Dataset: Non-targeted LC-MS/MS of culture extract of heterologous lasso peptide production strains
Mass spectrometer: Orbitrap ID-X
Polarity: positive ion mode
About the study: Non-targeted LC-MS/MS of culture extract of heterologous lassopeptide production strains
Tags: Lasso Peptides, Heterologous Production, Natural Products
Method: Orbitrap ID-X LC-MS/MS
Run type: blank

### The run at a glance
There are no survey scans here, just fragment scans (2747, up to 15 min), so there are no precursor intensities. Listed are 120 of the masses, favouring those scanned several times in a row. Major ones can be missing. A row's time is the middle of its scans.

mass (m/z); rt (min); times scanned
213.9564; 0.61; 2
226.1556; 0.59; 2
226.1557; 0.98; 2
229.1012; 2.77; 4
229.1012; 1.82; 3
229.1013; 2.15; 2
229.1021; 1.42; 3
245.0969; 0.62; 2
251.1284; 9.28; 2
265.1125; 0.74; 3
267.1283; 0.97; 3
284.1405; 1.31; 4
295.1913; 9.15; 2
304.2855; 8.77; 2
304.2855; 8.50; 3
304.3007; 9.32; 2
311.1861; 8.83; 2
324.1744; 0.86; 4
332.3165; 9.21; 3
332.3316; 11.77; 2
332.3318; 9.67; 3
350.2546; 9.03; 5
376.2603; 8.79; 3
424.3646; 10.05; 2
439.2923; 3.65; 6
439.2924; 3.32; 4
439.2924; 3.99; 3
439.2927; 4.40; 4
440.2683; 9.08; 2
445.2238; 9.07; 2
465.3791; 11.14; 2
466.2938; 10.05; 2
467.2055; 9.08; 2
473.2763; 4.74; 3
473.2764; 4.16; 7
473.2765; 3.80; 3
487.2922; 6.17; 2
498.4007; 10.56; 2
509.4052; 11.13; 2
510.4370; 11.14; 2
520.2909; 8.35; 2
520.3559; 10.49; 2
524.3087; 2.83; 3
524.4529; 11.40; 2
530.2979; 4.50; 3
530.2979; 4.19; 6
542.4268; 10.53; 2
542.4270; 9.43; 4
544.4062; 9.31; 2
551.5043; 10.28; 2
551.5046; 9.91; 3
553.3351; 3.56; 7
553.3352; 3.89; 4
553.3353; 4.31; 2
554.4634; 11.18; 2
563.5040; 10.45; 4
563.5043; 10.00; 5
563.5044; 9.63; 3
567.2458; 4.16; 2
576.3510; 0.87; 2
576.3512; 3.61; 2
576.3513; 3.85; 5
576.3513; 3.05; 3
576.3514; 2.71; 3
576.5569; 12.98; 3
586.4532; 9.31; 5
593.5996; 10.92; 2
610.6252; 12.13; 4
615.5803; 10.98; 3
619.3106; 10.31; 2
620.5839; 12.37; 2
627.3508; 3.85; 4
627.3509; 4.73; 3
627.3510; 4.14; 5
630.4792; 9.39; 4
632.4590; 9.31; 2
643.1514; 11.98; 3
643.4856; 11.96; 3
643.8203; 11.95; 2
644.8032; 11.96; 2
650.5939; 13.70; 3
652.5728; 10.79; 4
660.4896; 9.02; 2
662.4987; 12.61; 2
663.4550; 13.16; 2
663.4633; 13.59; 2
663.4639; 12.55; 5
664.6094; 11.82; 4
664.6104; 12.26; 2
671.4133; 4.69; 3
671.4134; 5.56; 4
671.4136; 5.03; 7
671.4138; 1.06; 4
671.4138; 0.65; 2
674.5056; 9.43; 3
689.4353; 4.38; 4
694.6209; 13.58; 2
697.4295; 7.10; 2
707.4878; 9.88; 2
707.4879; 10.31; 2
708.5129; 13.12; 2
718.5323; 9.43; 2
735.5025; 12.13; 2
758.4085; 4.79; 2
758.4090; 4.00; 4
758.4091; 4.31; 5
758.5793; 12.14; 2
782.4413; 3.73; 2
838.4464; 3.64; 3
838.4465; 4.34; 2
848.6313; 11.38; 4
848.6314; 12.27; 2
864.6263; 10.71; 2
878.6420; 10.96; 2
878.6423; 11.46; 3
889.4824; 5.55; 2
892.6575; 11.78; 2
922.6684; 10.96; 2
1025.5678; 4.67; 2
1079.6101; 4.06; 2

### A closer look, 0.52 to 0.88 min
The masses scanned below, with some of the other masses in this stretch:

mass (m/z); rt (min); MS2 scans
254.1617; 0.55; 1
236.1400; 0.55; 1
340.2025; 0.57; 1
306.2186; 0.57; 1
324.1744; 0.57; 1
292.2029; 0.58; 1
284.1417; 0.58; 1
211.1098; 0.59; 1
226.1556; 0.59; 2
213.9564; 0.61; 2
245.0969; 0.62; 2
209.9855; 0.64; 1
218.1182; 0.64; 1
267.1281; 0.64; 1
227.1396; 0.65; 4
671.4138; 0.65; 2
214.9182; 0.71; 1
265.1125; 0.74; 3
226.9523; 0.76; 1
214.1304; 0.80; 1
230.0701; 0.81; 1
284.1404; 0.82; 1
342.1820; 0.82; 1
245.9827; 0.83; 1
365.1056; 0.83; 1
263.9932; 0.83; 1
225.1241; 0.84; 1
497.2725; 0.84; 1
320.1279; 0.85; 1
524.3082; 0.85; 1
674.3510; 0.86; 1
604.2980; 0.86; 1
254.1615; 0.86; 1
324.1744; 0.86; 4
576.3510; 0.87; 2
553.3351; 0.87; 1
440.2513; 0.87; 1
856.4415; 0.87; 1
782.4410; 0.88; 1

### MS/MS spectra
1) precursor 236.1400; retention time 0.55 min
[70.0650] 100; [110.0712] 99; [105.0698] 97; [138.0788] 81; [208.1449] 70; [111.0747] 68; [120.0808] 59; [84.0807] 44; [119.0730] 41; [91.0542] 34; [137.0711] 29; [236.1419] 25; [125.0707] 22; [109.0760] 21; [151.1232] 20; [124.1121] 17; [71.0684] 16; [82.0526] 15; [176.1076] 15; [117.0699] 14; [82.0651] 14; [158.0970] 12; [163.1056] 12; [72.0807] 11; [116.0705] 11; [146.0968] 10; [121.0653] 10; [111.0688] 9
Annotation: Mass differences fit CO to 208.1449. Low-mass fragments fit 151.1232 C9H15N2+, 146.0968 C10H12N+, 137.0711 C7H9N2O+, 125.0707 C6H9N2O+, 124.1121 C8H14N+, 121.0653 C8H9O+, 120.0808 C8H10N+, 117.0699 C9H9+, 116.0705 C5H10NO2+, 110.0712 C5H8N3+, 109.0760 C6H9N2+, 105.0698 C8H9+, 91.0542 C7H7+, 84.0807 C5H10N+, 82.0651 C5H8N+, 72.0807 C4H10N+, 70.0650 C4H8N+. Often a marker: 120.0808 (phenylalanine immonium), 110.0712 (histidine immonium), 91.0542 (benzyl or tropylium); isomers are possible. Formula candidates: C12H18N3O2+, score 0.36.

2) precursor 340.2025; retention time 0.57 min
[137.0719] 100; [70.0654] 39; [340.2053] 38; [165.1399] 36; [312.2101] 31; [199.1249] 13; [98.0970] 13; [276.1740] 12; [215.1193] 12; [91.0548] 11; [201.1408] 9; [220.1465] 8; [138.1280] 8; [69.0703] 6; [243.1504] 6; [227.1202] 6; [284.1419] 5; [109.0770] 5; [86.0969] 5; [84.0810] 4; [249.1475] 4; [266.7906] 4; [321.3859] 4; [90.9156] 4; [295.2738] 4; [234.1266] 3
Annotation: Low-mass fragments fit 138.1280 C9H16N+, 70.0654 C4H8N+, 69.0703 C5H9+. Often a marker: 70.0654 (proline immonium); isomers are possible.

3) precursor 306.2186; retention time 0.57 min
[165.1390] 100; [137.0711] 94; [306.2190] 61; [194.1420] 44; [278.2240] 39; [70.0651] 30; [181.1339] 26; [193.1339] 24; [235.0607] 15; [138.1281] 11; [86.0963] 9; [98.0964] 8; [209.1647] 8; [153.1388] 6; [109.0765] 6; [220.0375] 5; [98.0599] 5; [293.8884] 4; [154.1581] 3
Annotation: Ion formula probably C17H28N3O2+.
Assigned peaks: m/z 70.0651 C4H8N+ | m/z 86.0963 C5H12N+ | m/z 98.0599 C5H8NO+ | m/z 98.0964 C6H12N+ | m/z 109.0765 C6H9N2+ | m/z 137.0711 C7H9N2O+ | m/z 138.1281 C9H16N+ | m/z 153.1388 C9H17N2+ | m/z 165.1390 C10H17N2+ | m/z 181.1339 C10H17N2O+ | m/z 193.1339 C11H17N2O+ | m/z 194.1420 C11H18N2O+• | m/z 209.1647 C12H21N2O+ loss of C5H7NO | m/z 306.2190 precursor

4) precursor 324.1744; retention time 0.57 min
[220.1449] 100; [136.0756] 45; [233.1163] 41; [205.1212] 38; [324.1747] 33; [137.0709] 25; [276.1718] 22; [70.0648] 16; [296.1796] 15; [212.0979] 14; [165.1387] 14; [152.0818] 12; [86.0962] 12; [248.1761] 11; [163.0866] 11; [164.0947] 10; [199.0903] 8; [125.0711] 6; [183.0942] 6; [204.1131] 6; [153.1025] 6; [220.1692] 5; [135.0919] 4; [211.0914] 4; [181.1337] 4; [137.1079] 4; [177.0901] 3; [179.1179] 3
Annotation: Mass differences fit CO to 296.1796. Low-mass fragments fit 165.1387 C10H17N2+, 153.1025 C8H13N2O+, 152.0818 C7H10N3O+, 137.0709 C7H9N2O+, 136.0756 C8H10NO+, 125.0711 C6H9N2O+, 86.0962 C5H12N+, 70.0648 C4H8N+. Often a marker: 136.0756 (tyrosine immonium), 70.0648 (proline immonium); isomers are possible. Formula candidates: C16H26N3O2S+, score 0.42.

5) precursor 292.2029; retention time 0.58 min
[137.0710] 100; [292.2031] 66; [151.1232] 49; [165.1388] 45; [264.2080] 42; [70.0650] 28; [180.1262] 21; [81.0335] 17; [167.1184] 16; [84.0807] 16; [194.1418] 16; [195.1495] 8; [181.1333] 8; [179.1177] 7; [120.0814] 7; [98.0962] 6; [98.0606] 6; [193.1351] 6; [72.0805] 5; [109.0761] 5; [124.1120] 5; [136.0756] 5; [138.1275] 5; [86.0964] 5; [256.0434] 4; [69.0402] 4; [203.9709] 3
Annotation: Mass differences fit CO to 264.2080. Low-mass fragments fit 167.1184 C9H15N2O+, 165.1388 C10H17N2+, 151.1232 C9H15N2+, 137.0710 C7H9N2O+, 98.0962 C6H12N+, 84.0807 C5H10N+, 81.0335 C5H5O+, 72.0805 C4H10N+, 70.0650 C4H8N+. Often a marker: 84.0807 (lysine or pipecolate immonium), 70.0650 (proline immonium); isomers are possible. Formula candidates: C16H26N3O2+, score 0.23.

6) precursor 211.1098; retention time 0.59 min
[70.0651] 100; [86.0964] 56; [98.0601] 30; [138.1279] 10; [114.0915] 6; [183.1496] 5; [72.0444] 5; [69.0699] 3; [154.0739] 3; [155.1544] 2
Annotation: Low-mass fragments fit 114.0915 C6H12NO+, 86.0964 C5H12N+. Often a marker: 86.0964 (leucine or isoleucine immonium); isomers are possible.

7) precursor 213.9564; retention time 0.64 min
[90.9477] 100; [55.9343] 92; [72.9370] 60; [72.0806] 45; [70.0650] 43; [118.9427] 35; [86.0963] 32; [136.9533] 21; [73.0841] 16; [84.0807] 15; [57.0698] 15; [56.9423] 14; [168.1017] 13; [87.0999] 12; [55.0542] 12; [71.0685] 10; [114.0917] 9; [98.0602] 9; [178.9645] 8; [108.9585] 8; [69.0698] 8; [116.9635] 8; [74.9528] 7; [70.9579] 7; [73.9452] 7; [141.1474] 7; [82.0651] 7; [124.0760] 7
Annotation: Likely iron adduct ion: FeC6H6O5+.

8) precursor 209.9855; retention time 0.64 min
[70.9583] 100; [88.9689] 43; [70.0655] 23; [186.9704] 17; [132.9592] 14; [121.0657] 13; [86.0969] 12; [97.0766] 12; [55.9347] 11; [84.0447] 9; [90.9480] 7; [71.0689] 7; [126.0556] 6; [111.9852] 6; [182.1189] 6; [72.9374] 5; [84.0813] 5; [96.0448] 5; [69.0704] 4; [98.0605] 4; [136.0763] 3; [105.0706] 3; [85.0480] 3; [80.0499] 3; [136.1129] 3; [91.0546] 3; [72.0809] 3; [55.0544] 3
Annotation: Reads as inorganic or metal-containing ion.

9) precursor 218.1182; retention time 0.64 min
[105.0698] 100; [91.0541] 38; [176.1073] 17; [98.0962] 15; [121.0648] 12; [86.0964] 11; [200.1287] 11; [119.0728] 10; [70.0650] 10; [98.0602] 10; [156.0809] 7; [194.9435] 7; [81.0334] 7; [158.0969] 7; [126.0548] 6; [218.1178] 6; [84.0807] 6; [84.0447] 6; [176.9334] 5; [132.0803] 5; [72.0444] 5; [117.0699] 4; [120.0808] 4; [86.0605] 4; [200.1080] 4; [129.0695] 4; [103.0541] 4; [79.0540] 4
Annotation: Composition C13H16NO2+; not identified further.
Assigned peaks: m/z 70.0650 C4H8N+ | m/z 72.0444 C3H6NO+ | m/z 79.0540 C6H7+ | m/z 81.0334 C5H5O+ | m/z 84.0447 C4H6NO+ | m/z 84.0807 C5H10N+ | m/z 86.0605 C4H8NO+ | m/z 86.0964 C5H12N+ | m/z 91.0541 C7H7+ | m/z 98.0602 C5H8NO+ | m/z 98.0962 C6H12N+ | m/z 103.0541 C8H7+ | m/z 105.0698 C8H9+ | m/z 117.0699 C9H9+ | m/z 119.0728 C8H9N+• | m/z 120.0808 C8H10N+ loss of C5H6O2 | m/z 121.0648 C8H9O+ loss of C5H7NO | m/z 126.0548 C6H8NO2+ loss of C7H8 | m/z 129.0695 C10H9+ loss of C3H7NO2 | m/z 132.0803 C9H10N+ loss of C4H6O2 | m/z 156.0809 C11H10N+ loss of C2H6O2 | m/z 158.0969 C11H12N+ loss of C2H4O2 | m/z 176.1073 C11H14NO+ loss of C2H2O | m/z 218.1178 precursor

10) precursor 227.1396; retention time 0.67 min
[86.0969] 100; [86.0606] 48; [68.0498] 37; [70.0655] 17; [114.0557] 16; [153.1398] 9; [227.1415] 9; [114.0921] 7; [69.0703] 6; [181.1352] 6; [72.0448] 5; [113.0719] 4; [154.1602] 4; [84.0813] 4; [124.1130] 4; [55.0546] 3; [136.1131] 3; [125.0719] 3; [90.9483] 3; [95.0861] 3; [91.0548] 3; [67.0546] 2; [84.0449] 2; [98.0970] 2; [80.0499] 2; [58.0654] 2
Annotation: Likely cyclo(L-Leu-L-4-Hyp), CC(C)CC1NC(=O)C2CC(O)CN2C1=O or a close isomer (C11H18N2O3, [M+H]+). Likely class: Carboxylic acids and derivatives.
Structure candidates for C11H18N2O3 [M+H]+, most likely first: cyclo(L-Leu-L-4-Hyp), CC(C)CC1NC(=O)C2CC(O)CN2C1=O 0.42 | CC(C)CC1NC(=O)C2C(O)CCN2C1=O 0.26 | CCC(C)C1NC(=O)C2C(O)CCN2C1=O 0.05 | CCC(C)C1NC(=O)C2CCC(O)N2C1=O 0.04 | CC(C)CC1N=C(O)C2CCC(O)N2C1=O 0.03 | other 0.20
Assigned peaks: m/z 68.0498 C4H6N+ | m/z 69.0703 C5H9+ | m/z 70.0655 C4H8N+ | m/z 72.0448 C3H6NO+ | m/z 86.0606 C4H8NO+ | m/z 86.0969 C5H12N+ | m/z 113.0719 C5H9N2O+ | m/z 114.0557 C5H8NO2+ | m/z 114.0921 C6H12NO+ | m/z 227.1415 precursor

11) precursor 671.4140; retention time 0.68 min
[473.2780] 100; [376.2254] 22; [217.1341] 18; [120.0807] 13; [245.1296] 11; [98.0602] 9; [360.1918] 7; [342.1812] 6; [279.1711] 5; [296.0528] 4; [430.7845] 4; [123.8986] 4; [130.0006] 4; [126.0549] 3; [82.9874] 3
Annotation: [M+H]+ of C35H54N6O7; a weak lead is CC(C)CC(NC(=O)C(Cc1ccccc1)NC(=O)C1CCCN1C(=O)C1CCCN1C(=O)C(NC(=O)C(N)C(C)C)C(C)C)C(=O)O or something close to it. Likely class: Polypeptides.
Structure candidates for C35H54N6O7 [M+H]+, most likely first: CC(C)CC(NC(=O)C(Cc1ccccc1)NC(=O)C1CCCN1C(=O)C1CCCN1C(=O)C(NC(=O)C(N)C(C)C)C(C)C)C(=O)O 0.28 | CCC(C)C(NC(=O)C(Cc1ccccc1)NC(=O)C1CCCN1C(=O)C1CCCN1C(=O)C(NC(=O)C(N)C(C)C)C(C)C)C(=O)O (in silico) 0.03 | other 0.69
Assigned peaks: m/z 98.0602 C5H8NO+ | m/z 120.0807 C8H10N+ | m/z 217.1341 C13H17N2O+ | m/z 279.1711 C15H23N2O3+ | m/z 342.1812 C19H24N3O3+ | m/z 360.1918 C19H26N3O4+ | m/z 473.2780 C27H39NO6+•

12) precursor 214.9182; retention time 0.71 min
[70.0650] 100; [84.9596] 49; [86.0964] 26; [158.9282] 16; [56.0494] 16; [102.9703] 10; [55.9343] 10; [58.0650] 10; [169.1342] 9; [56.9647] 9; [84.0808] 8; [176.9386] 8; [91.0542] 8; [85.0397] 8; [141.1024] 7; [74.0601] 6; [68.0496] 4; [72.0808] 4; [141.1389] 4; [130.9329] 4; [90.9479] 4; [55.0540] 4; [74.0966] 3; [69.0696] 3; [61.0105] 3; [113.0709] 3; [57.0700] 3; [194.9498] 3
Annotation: Reads as inorganic or metal-containing ion. A better scan would help confirm this.

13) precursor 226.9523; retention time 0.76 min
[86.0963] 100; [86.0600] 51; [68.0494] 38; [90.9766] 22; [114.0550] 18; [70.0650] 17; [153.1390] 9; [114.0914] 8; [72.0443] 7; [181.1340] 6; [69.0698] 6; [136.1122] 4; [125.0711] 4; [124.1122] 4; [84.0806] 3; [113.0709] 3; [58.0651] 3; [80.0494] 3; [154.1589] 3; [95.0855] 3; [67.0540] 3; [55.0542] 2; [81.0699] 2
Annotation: No annotation.

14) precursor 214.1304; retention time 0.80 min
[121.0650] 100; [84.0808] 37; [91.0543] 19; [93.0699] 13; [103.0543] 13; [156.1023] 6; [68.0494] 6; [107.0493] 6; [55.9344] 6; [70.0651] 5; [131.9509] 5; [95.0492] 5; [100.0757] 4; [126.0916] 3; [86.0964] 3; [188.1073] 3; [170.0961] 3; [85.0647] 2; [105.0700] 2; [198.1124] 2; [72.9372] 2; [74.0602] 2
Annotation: Composition C8H16N5O2+; not identified further. A better scan would help confirm this. Some main peaks are unassigned, so the spectrum may be mixed.

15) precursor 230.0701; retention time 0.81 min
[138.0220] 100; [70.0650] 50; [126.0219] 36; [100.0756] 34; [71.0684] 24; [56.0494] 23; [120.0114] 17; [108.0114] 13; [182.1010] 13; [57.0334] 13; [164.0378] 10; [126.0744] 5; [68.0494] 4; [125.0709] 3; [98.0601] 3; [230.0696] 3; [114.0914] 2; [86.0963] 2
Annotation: Tentative: TES (C6H15NO6S, [M+H]+), O=S(=O)(O)CCNC(CO)(CO)CO, or a close isomer. Class: Organic acids and derivatives > Organic sulfonic acids and derivatives.
Assigned peaks: m/z 56.0494 C3H6N+ | m/z 57.0334 C3H5O+ | m/z 108.0114 C2H6NO2S+ | m/z 120.0114 C3H6NO2S+ | m/z 126.0219 C2H8NO3S+ | m/z 138.0220 C3H8NO3S+ loss of C3H8O3 | m/z 164.0378 C5H10NO3S+ | m/z 230.0696 precursor

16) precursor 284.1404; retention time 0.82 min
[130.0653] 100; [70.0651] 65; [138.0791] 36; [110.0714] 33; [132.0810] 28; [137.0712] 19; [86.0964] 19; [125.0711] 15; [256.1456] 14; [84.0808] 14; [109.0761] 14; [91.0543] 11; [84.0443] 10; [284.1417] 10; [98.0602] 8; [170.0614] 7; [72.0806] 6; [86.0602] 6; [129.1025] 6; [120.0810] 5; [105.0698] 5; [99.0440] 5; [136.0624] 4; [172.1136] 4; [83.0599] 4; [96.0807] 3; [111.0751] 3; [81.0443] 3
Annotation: [M+H]+ of C16H17N3O2; a weak lead is cyclo(L-Trp-L-Pro), O=C1NC(Cc2c[nH]c3ccccc23)C(=O)N2CCCC12 or something close to it.
Assigned peaks: m/z 70.0651 C4H8N+ | m/z 72.0806 C4H10N+ | m/z 84.0443 C4H6NO+ | m/z 84.0808 C5H10N+ | m/z 86.0602 C4H8NO+ | m/z 86.0964 C5H12N+ | m/z 91.0543 C7H7+ | m/z 98.0602 C5H8NO+ | m/z 99.0440 C5H7O2+ | m/z 105.0698 C8H9+ | m/z 109.0761 C6H9N2+ | m/z 110.0714 C5H8N3+ | m/z 120.0810 C8H10N+ | m/z 125.0711 C6H9N2O+ | m/z 129.1025 C6H13N2O+ | m/z 130.0653 C9H8N+ | m/z 132.0810 C9H10N+ | m/z 137.0712 C7H9N2O+ | m/z 138.0791 C7H10N2O+• | m/z 284.1417 precursor

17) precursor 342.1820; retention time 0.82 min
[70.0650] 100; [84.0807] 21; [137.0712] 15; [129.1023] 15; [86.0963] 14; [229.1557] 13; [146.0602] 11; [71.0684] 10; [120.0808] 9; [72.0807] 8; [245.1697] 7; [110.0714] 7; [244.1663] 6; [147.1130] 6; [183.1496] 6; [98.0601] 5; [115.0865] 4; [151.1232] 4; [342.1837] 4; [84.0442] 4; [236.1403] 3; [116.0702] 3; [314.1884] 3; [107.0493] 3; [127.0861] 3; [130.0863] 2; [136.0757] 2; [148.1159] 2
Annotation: Ion formula probably C19H24N3O3+.
Assigned peaks: m/z 70.0650 C4H8N+ | m/z 72.0807 C4H10N+ | m/z 84.0807 C5H10N+ | m/z 86.0963 C5H12N+ | m/z 98.0601 C5H8NO+ | m/z 110.0714 C5H8N3+ | m/z 115.0865 C5H11N2O+ | m/z 120.0808 C8H10N+ | m/z 129.1023 C6H13N2O+ | m/z 137.0712 C7H9N2O+ | m/z 146.0602 C9H8NO+ | m/z 147.1130 C6H15N2O2+ | m/z 151.1232 C9H15N2+ | m/z 183.1496 C10H19N2O+ | m/z 342.1837 precursor

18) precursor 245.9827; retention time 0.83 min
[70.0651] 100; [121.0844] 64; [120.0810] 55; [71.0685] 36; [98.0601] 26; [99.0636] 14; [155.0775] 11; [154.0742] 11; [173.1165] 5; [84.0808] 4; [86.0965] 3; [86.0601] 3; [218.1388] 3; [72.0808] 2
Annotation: Reads as inorganic or metal-containing ion. A better scan would help confirm this.

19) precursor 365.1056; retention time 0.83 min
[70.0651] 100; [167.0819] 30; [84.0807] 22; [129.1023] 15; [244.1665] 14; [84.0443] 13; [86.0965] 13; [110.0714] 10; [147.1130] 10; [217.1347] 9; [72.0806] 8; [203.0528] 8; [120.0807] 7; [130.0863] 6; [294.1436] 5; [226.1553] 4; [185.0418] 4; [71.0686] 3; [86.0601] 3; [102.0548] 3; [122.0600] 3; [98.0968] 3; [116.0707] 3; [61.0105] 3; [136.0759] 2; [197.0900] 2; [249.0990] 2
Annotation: Low-mass fragments fit 167.0819 C8H11N2O2+, 147.1130 C6H15N2O2+, 130.0863 C6H12NO2+, 129.1023 C6H13N2O+, 120.0807 C8H10N+, 110.0714 C5H8N3+, 86.0965 C5H12N+, 84.0807 C5H10N+, 84.0443 C4H6NO+, 72.0806 C4H10N+, 70.0651 C4H8N+. Often a marker: 84.0807 (lysine or pipecolate immonium), 70.0651 (proline immonium); isomers are possible.

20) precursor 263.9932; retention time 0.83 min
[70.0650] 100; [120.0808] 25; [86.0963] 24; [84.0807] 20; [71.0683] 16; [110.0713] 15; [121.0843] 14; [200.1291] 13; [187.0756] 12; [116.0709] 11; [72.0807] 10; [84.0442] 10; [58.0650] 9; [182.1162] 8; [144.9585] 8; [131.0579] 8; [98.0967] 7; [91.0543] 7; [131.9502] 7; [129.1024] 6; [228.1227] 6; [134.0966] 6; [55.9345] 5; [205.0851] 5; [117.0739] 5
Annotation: Low-mass fragments fit 84.0442 C4H6NO+, 58.0650 C3H8N+.

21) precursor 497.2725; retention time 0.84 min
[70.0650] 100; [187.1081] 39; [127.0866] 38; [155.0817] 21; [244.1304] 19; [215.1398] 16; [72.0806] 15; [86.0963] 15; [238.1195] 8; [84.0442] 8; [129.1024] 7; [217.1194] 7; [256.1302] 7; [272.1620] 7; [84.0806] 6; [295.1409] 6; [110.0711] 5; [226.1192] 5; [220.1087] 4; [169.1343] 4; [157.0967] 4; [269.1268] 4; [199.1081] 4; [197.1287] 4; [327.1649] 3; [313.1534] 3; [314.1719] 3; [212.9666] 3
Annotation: [M+H]+ of C22H36N6O7; a weak lead is CC(NC(=O)C1CCCN1C(=O)CNC(=O)C(NC(=O)C1CCCN1C(=O)CN)C(C)C)C(=O)O or something close to it. Likely class: Polypeptides.
Structure candidates for C22H36N6O7 [M+H]+, most likely first: CC(NC(=O)C1CCCN1C(=O)CNC(=O)C(NC(=O)C1CCCN1C(=O)CN)C(C)C)C(=O)O 0.38 | other 0.62
Assigned peaks: m/z 70.0650 C4H8N+ | m/z 72.0806 C4H10N+ | m/z 84.0442 C4H6NO+ | m/z 84.0806 C5H10N+ | m/z 86.0963 C5H12N+ | m/z 110.0711 C5H8N3+ | m/z 127.0866 C6H11N2O+ | m/z 129.1024 C6H13N2O+ | m/z 155.0817 C7H11N2O2+ | m/z 187.1081 C8H15N2O3+ | m/z 215.1398 C10H19N2O3+ | m/z 217.1194 C10H13N6+ | m/z 220.1087 C11H14N3O2+ | m/z 226.1192 C10H16N3O3+ | m/z 238.1195 C11H16N3O3+ | m/z 295.1409 C13H19N4O4+

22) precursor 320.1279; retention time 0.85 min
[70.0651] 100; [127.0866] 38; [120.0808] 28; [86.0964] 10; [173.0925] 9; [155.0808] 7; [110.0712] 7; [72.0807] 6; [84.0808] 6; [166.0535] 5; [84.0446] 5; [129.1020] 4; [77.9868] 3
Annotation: C12H22N3O5S+; most likely C12H21N3O5S as [M+H]+. No structure assigned. Likely class: Polypeptides.
Structure candidates for C12H21N3O5S [M+H]+, most likely first: CS(=O)CCC(NC(=O)C1CCCN1C(=O)CN)C(=O)O (in silico) 0.22 | other 0.78
Assigned peaks: m/z 70.0651 C4H8N+ | m/z 72.0807 C4H10N+ | m/z 84.0446 C4H6NO+ | m/z 84.0808 C5H10N+ | m/z 86.0964 C5H12N+ | m/z 110.0712 C5H8N3+ | m/z 120.0808 C8H10N+ | m/z 127.0866 C6H11N2O+ | m/z 155.0808 C7H11N2O2+ | m/z 166.0535 C5H12NO3S+ | m/z 173.0925 C7H13N2O3+

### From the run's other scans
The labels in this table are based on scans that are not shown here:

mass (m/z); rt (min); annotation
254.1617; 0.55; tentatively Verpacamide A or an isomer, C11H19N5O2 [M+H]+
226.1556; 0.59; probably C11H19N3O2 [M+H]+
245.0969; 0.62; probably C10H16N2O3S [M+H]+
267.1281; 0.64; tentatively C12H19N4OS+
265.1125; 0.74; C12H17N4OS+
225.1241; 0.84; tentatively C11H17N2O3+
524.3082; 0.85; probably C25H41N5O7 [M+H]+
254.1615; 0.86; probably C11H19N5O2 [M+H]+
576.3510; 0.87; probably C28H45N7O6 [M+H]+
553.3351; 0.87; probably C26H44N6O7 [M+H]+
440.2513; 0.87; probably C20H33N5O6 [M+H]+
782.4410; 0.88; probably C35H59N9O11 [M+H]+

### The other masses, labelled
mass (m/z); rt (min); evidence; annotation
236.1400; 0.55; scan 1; unlabelled
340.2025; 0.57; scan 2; unlabelled
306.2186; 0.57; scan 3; tentatively C17H28N3O2+
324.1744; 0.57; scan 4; unlabelled
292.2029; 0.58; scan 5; unlabelled
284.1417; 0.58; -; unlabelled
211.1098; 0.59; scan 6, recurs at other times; unlabelled (perhaps background, or a peak's tail)
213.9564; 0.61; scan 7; probably an iron adduct ion
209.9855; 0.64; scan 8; probably an inorganic or metal-containing ion
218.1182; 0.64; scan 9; C13H16NO2+
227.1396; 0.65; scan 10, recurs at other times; likely cyclo(L-Leu-L-4-Hyp) or an isomer, C11H18N2O3 [M+H]+ (perhaps background, or a peak's tail)
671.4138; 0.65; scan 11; tentatively CC(C)CC(NC(=O)C(Cc1ccccc1)NC(=O)C1CCCN1C(=O)C1CCCN1C(=O)C(NC(=O)C(N)C(C)C)C(C)C)C(=O)O or an isomer, C35H54N6O7 [M+H]+
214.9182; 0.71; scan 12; probably an inorganic or metal-containing ion
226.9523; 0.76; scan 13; unlabelled
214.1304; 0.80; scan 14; probably C8H16N5O2+ (the spectrum may be mixed)
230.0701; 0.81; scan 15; tentatively TES or an isomer, C6H15NO6S [M+H]+, usually a lab contaminant
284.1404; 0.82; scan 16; tentatively cyclo(L-Trp-L-Pro) or an isomer, C16H17N3O2 [M+H]+
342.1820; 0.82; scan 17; tentatively C19H24N3O3+
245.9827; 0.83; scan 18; probably an inorganic or metal-containing ion
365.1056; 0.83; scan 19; unlabelled
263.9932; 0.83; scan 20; unlabelled
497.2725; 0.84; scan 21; tentatively CC(NC(=O)C1CCCN1C(=O)CNC(=O)C(NC(=O)C1CCCN1C(=O)CN)C(C)C)C(=O)O or an isomer, C22H36N6O7 [M+H]+
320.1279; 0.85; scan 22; probably C12H21N3O5S [M+H]+
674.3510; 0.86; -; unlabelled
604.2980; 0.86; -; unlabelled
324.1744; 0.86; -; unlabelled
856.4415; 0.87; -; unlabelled